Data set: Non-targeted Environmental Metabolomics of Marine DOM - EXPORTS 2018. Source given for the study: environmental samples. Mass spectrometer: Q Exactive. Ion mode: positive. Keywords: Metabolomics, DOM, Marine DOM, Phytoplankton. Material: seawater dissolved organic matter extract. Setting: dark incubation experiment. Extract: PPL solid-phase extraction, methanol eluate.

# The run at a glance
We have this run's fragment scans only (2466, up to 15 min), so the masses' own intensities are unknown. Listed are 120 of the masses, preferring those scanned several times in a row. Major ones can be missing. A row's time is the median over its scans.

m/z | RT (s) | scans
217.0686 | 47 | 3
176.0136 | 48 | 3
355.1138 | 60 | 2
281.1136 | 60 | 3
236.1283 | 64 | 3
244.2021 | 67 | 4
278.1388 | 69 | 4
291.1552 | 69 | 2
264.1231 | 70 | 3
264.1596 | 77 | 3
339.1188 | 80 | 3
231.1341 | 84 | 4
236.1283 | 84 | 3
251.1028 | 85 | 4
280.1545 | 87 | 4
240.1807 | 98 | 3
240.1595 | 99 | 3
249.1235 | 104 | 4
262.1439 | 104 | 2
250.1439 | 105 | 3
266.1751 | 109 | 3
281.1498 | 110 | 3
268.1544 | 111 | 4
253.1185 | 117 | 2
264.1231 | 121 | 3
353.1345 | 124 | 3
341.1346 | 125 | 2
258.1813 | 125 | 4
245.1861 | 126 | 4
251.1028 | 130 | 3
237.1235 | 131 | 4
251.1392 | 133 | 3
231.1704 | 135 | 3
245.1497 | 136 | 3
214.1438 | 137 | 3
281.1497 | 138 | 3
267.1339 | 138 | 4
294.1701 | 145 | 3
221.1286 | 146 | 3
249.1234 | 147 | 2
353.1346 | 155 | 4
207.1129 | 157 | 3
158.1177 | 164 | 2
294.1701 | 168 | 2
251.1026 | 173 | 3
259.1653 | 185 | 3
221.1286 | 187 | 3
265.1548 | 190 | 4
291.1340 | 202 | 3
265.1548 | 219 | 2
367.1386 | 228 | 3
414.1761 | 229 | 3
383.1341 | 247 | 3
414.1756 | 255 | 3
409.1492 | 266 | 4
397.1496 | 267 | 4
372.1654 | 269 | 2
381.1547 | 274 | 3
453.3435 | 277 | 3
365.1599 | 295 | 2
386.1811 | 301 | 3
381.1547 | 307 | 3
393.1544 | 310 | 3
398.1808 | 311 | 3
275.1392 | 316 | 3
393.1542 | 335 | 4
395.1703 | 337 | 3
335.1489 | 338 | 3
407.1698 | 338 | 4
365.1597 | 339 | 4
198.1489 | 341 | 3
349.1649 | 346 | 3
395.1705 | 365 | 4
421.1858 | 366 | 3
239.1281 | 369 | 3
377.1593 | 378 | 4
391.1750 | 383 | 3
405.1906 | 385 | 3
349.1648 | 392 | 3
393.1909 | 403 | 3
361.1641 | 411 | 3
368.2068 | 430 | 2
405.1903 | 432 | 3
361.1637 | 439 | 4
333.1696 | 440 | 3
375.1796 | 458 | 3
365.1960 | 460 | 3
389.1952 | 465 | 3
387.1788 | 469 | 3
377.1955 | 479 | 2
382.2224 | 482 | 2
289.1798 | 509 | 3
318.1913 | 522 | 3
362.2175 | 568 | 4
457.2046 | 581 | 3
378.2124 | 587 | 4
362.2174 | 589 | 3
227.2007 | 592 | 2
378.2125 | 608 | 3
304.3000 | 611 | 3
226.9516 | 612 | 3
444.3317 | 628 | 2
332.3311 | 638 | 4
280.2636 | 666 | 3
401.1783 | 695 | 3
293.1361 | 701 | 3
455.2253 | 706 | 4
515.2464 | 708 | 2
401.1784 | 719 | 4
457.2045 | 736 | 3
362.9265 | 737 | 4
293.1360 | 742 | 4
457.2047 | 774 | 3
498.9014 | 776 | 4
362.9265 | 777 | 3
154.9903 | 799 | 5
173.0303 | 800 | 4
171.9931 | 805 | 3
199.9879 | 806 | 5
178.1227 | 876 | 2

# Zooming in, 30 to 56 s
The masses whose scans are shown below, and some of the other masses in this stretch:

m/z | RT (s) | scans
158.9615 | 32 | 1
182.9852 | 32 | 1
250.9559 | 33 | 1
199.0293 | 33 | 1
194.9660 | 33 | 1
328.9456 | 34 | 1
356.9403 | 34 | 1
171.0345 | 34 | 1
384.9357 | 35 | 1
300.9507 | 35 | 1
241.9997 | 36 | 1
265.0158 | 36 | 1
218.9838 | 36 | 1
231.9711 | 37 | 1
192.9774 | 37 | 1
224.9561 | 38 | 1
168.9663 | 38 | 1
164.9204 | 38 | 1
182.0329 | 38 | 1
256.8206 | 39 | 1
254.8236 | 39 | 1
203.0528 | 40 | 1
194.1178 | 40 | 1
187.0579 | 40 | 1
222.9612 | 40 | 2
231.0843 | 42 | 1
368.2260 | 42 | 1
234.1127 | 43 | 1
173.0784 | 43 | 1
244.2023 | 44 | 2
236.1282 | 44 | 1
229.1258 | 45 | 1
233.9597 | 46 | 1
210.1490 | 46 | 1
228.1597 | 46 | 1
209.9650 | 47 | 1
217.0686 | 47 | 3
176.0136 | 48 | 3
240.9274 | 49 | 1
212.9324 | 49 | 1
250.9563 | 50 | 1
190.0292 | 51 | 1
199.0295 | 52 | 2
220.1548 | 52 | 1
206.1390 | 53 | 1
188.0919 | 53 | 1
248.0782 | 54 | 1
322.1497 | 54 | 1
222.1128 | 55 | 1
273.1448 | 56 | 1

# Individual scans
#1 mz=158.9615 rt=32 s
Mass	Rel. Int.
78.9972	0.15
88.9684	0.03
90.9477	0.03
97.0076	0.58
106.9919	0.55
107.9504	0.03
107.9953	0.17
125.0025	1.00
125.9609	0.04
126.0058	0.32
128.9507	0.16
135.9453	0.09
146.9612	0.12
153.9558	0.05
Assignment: Reads as salt cluster ion. A better scan would help confirm this. Confidence 0.95.

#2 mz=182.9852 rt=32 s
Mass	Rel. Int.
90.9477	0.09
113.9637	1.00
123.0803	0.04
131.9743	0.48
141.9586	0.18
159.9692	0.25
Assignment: Reads as inorganic or metal-containing ion. Confidence 0.80.

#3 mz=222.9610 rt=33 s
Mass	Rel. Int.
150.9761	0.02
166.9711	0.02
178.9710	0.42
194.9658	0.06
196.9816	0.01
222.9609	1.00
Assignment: Reads as inorganic or metal-containing ion. Confidence 0.80.

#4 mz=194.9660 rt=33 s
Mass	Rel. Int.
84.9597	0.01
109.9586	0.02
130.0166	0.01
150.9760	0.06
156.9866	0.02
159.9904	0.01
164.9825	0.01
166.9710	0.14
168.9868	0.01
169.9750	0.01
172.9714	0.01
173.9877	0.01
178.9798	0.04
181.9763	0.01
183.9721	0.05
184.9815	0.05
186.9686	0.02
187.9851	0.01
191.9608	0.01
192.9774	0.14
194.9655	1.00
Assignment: Reads as inorganic or metal-containing ion. Confidence 0.80.

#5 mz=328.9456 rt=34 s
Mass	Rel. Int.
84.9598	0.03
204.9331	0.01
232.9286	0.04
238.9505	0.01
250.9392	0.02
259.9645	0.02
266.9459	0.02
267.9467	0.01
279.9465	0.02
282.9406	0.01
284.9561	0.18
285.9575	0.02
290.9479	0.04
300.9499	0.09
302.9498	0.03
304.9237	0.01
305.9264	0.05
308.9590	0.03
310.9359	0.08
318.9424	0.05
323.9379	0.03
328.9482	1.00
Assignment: Reads as inorganic or metal-containing ion. Confidence 0.80.

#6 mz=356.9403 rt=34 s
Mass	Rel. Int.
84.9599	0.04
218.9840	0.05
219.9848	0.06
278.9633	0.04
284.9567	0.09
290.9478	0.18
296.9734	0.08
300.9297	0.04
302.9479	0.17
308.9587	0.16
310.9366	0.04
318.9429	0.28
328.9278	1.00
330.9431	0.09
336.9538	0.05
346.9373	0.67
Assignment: Reads as inorganic or metal-containing ion. Confidence 0.80.

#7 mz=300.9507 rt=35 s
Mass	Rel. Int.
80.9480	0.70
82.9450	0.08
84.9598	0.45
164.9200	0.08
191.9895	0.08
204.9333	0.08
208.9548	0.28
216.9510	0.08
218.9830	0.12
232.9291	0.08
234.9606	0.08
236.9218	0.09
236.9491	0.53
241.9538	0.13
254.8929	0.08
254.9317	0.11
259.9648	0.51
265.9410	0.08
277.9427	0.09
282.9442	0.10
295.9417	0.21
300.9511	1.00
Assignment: Reads as inorganic or metal-containing ion. Confidence 0.65.

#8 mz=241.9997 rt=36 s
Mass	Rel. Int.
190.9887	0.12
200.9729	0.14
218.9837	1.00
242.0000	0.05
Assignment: Reads as inorganic or metal-containing ion. Confidence 0.80.

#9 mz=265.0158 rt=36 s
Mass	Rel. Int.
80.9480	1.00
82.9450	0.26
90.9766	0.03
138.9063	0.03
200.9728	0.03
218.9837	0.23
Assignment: Reads as inorganic or metal-containing ion. Confidence 0.80.

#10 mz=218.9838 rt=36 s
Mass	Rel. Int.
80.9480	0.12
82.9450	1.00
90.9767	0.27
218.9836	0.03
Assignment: Reads as inorganic or metal-containing ion. Confidence 0.80.

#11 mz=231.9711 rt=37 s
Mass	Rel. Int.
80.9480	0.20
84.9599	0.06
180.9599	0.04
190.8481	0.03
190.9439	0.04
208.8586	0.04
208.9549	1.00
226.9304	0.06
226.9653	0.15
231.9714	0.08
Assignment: Reads as inorganic or metal-containing ion. Confidence 0.80.

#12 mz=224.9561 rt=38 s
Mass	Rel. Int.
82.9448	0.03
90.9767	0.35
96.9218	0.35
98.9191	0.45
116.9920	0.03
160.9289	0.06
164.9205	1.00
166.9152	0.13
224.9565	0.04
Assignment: Reads as inorganic or metal-containing ion. Confidence 0.80.

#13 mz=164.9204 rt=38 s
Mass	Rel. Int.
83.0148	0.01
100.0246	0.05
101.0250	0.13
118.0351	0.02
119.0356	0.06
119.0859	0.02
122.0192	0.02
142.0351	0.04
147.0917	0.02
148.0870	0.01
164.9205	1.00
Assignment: Unknown.

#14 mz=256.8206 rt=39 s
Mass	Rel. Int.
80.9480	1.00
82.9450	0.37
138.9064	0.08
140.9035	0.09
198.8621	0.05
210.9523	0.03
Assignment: Reads as inorganic or metal-containing ion. Confidence 0.80.

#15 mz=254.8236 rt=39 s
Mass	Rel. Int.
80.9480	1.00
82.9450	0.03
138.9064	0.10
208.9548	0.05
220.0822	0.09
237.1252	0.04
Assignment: Reads as salt cluster ion (Cl4Na5+). Confidence 0.90.

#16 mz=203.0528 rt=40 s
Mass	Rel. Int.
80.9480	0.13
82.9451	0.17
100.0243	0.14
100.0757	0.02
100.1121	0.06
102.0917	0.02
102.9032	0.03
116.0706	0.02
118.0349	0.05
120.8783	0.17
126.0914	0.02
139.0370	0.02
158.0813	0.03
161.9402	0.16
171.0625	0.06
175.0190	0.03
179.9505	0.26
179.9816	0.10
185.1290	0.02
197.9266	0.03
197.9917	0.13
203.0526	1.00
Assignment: Ion formula probably C6H12NaO6+. This spectrum alone may not be enough to confirm it.

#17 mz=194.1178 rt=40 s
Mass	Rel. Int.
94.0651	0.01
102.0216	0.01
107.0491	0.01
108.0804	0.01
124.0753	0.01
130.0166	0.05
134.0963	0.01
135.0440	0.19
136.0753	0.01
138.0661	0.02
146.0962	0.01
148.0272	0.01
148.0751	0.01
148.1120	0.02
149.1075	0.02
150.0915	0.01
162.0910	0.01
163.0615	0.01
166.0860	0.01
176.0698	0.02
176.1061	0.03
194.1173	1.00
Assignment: Likely formula C11H15NO2 ([M+H]+, ion C11H16NO2+). Confidence 0.88.
Fragment ions:
m/z 94.0651 C6H8N+
m/z 107.0491 C7H7O+ (loss of C4H9NO)
m/z 108.0804 C7H10N+ (loss of C4H6O2)
m/z 134.0963 C9H12N+ (loss of C2H4O2)
m/z 135.0440 C8H7O2+ (loss of C3H9N)
m/z 136.0753 C8H10NO+ (loss of C3H6O)
m/z 148.0751 C9H10NO+ (loss of C2H6O)
m/z 148.1120 C10H14N+ (loss of CH2O2)
m/z 150.0915 C9H12NO+ (loss of C2H4O)
m/z 162.0910 C10H12NO+ (loss of CH4O)
m/z 166.0860 C9H12NO2+ (loss of C2H4)
m/z 176.1061 C11H14NO+ (loss of H2O)
m/z 194.1173 C11H16NO2+ precursor

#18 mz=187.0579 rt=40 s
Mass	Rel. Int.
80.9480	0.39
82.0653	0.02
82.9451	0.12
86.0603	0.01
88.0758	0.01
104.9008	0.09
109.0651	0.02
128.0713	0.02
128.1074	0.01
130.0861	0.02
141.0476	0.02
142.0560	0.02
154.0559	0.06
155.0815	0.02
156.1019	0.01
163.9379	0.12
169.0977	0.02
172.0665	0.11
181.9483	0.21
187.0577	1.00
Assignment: Ion formula probably C6H12NaO5+. A better scan would help confirm this.

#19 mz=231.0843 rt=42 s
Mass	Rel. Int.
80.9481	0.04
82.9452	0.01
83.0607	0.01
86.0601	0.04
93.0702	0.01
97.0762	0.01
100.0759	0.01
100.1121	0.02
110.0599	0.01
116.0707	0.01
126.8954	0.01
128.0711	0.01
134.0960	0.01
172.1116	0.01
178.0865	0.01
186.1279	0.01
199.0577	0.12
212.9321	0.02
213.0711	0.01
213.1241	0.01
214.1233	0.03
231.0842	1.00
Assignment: Ion formula probably C8H16NaO6+. This spectrum alone may not be enough to confirm it.

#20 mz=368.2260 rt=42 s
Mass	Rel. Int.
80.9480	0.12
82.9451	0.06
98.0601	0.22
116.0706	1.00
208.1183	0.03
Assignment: Candidate ion formulas, none certain: C20H34NO3S+ 0.23. Fragments with one fitting formula: 116.0706 C5H10NO2+, 98.0601 C5H8NO+.

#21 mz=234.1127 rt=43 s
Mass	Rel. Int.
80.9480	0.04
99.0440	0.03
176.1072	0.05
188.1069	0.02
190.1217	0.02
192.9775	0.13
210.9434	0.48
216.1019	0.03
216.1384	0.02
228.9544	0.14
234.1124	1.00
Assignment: Ion formula probably C13H16NO3+. This spectrum alone may not be enough to confirm it.

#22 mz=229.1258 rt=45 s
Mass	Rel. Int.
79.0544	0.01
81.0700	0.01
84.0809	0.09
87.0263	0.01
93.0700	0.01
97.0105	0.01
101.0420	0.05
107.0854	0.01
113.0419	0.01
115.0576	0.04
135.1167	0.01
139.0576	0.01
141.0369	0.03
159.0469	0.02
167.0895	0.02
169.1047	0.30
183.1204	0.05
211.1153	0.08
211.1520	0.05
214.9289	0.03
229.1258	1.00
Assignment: Mass differences fit H2O to 211.1153, CH2O2 to 183.1204, C2H4O2 to 169.1047.

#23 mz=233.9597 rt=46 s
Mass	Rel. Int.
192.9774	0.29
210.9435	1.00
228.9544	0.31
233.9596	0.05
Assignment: Reads as inorganic or metal-containing ion. Confidence 0.80.

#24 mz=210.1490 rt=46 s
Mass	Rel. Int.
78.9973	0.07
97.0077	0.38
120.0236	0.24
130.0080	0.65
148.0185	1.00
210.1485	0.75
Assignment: Ion formula probably C12H20NO2+. Much of the strong signal is not assigned to this ion.

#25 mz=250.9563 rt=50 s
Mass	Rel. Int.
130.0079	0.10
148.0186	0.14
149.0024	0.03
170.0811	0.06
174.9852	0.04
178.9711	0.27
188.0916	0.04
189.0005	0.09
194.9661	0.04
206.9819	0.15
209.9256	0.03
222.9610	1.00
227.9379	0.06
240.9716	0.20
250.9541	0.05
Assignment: Reads as inorganic or metal-containing ion. Confidence 0.80.

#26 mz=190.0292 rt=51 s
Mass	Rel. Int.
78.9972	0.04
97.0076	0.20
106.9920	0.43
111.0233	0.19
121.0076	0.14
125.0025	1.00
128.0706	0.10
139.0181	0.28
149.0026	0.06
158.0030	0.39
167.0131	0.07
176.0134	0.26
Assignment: Mass differences fit CH4O to 158.0030.

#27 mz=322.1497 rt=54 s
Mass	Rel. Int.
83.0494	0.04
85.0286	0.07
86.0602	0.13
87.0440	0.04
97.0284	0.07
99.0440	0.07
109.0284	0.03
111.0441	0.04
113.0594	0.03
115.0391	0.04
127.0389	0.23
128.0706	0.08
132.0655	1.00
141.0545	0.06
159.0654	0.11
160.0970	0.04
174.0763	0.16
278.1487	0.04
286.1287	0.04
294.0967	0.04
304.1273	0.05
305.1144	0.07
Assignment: Ion formula probably C13H24NO8+. This spectrum alone may not be enough to confirm it. Confidence 0.77.
Fragment ions:
m/z 85.0286 C4H5O2+
m/z 86.0602 C4H8NO+
m/z 87.0440 C4H7O2+
m/z 97.0284 C5H5O2+
m/z 99.0440 C5H7O2+
m/z 111.0441 C6H7O2+
m/z 127.0389 C6H7O3+
m/z 128.0706 C6H10NO2+
m/z 132.0655 C5H10NO3+
m/z 141.0545 C7H9O3+
m/z 159.0654 C7H11O4+
m/z 174.0763 C7H12NO4+
m/z 286.1287 C13H20NO6+ (loss of 2 H2O)

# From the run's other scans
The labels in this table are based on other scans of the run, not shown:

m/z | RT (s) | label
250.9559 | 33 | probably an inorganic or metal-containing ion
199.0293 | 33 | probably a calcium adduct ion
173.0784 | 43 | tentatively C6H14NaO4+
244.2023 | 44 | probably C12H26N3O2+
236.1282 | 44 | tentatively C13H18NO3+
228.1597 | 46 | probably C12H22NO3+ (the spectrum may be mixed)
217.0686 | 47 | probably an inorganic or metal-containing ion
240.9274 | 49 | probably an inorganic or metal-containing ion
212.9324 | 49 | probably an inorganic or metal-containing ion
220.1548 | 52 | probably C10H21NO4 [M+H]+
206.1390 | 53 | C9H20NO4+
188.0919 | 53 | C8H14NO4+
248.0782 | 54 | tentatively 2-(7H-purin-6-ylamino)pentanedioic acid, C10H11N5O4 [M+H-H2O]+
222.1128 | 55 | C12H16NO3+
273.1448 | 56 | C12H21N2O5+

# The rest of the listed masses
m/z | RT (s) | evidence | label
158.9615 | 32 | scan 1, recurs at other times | probably a salt cluster ion (perhaps background, or a peak's tail)
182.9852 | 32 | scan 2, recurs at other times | probably an inorganic or metal-containing ion (perhaps background, or a peak's tail)
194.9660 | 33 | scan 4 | probably an inorganic or metal-containing ion
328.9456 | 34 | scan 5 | probably an inorganic or metal-containing ion
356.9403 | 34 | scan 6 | probably an inorganic or metal-containing ion
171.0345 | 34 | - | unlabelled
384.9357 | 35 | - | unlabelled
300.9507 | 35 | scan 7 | probably an inorganic or metal-containing ion
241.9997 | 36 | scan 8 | probably an inorganic or metal-containing ion
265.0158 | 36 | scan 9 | probably an inorganic or metal-containing ion
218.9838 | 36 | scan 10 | probably an inorganic or metal-containing ion
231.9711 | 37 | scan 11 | probably an inorganic or metal-containing ion
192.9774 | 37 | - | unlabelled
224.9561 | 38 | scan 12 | probably an inorganic or metal-containing ion
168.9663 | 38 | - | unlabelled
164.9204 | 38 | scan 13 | unlabelled
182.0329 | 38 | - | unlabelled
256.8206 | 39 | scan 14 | probably an inorganic or metal-containing ion
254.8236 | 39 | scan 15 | probably a salt cluster ion
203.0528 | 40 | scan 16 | tentatively C6H12NaO6+
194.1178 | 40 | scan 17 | probably C11H15NO2 [M+H]+
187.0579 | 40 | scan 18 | tentatively C6H12NaO5+
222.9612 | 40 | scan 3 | probably an inorganic or metal-containing ion
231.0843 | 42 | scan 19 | tentatively C8H16NaO6+
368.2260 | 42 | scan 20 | unlabelled
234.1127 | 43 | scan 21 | tentatively C13H16NO3+
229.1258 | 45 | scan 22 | unlabelled
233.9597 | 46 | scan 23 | probably an inorganic or metal-containing ion
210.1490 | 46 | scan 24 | tentatively C12H20NO2+ (the spectrum may be mixed)
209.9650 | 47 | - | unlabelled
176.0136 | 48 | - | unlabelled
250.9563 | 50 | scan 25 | probably an inorganic or metal-containing ion
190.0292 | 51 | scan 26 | unlabelled
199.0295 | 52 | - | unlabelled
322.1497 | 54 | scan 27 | tentatively C13H24NO8+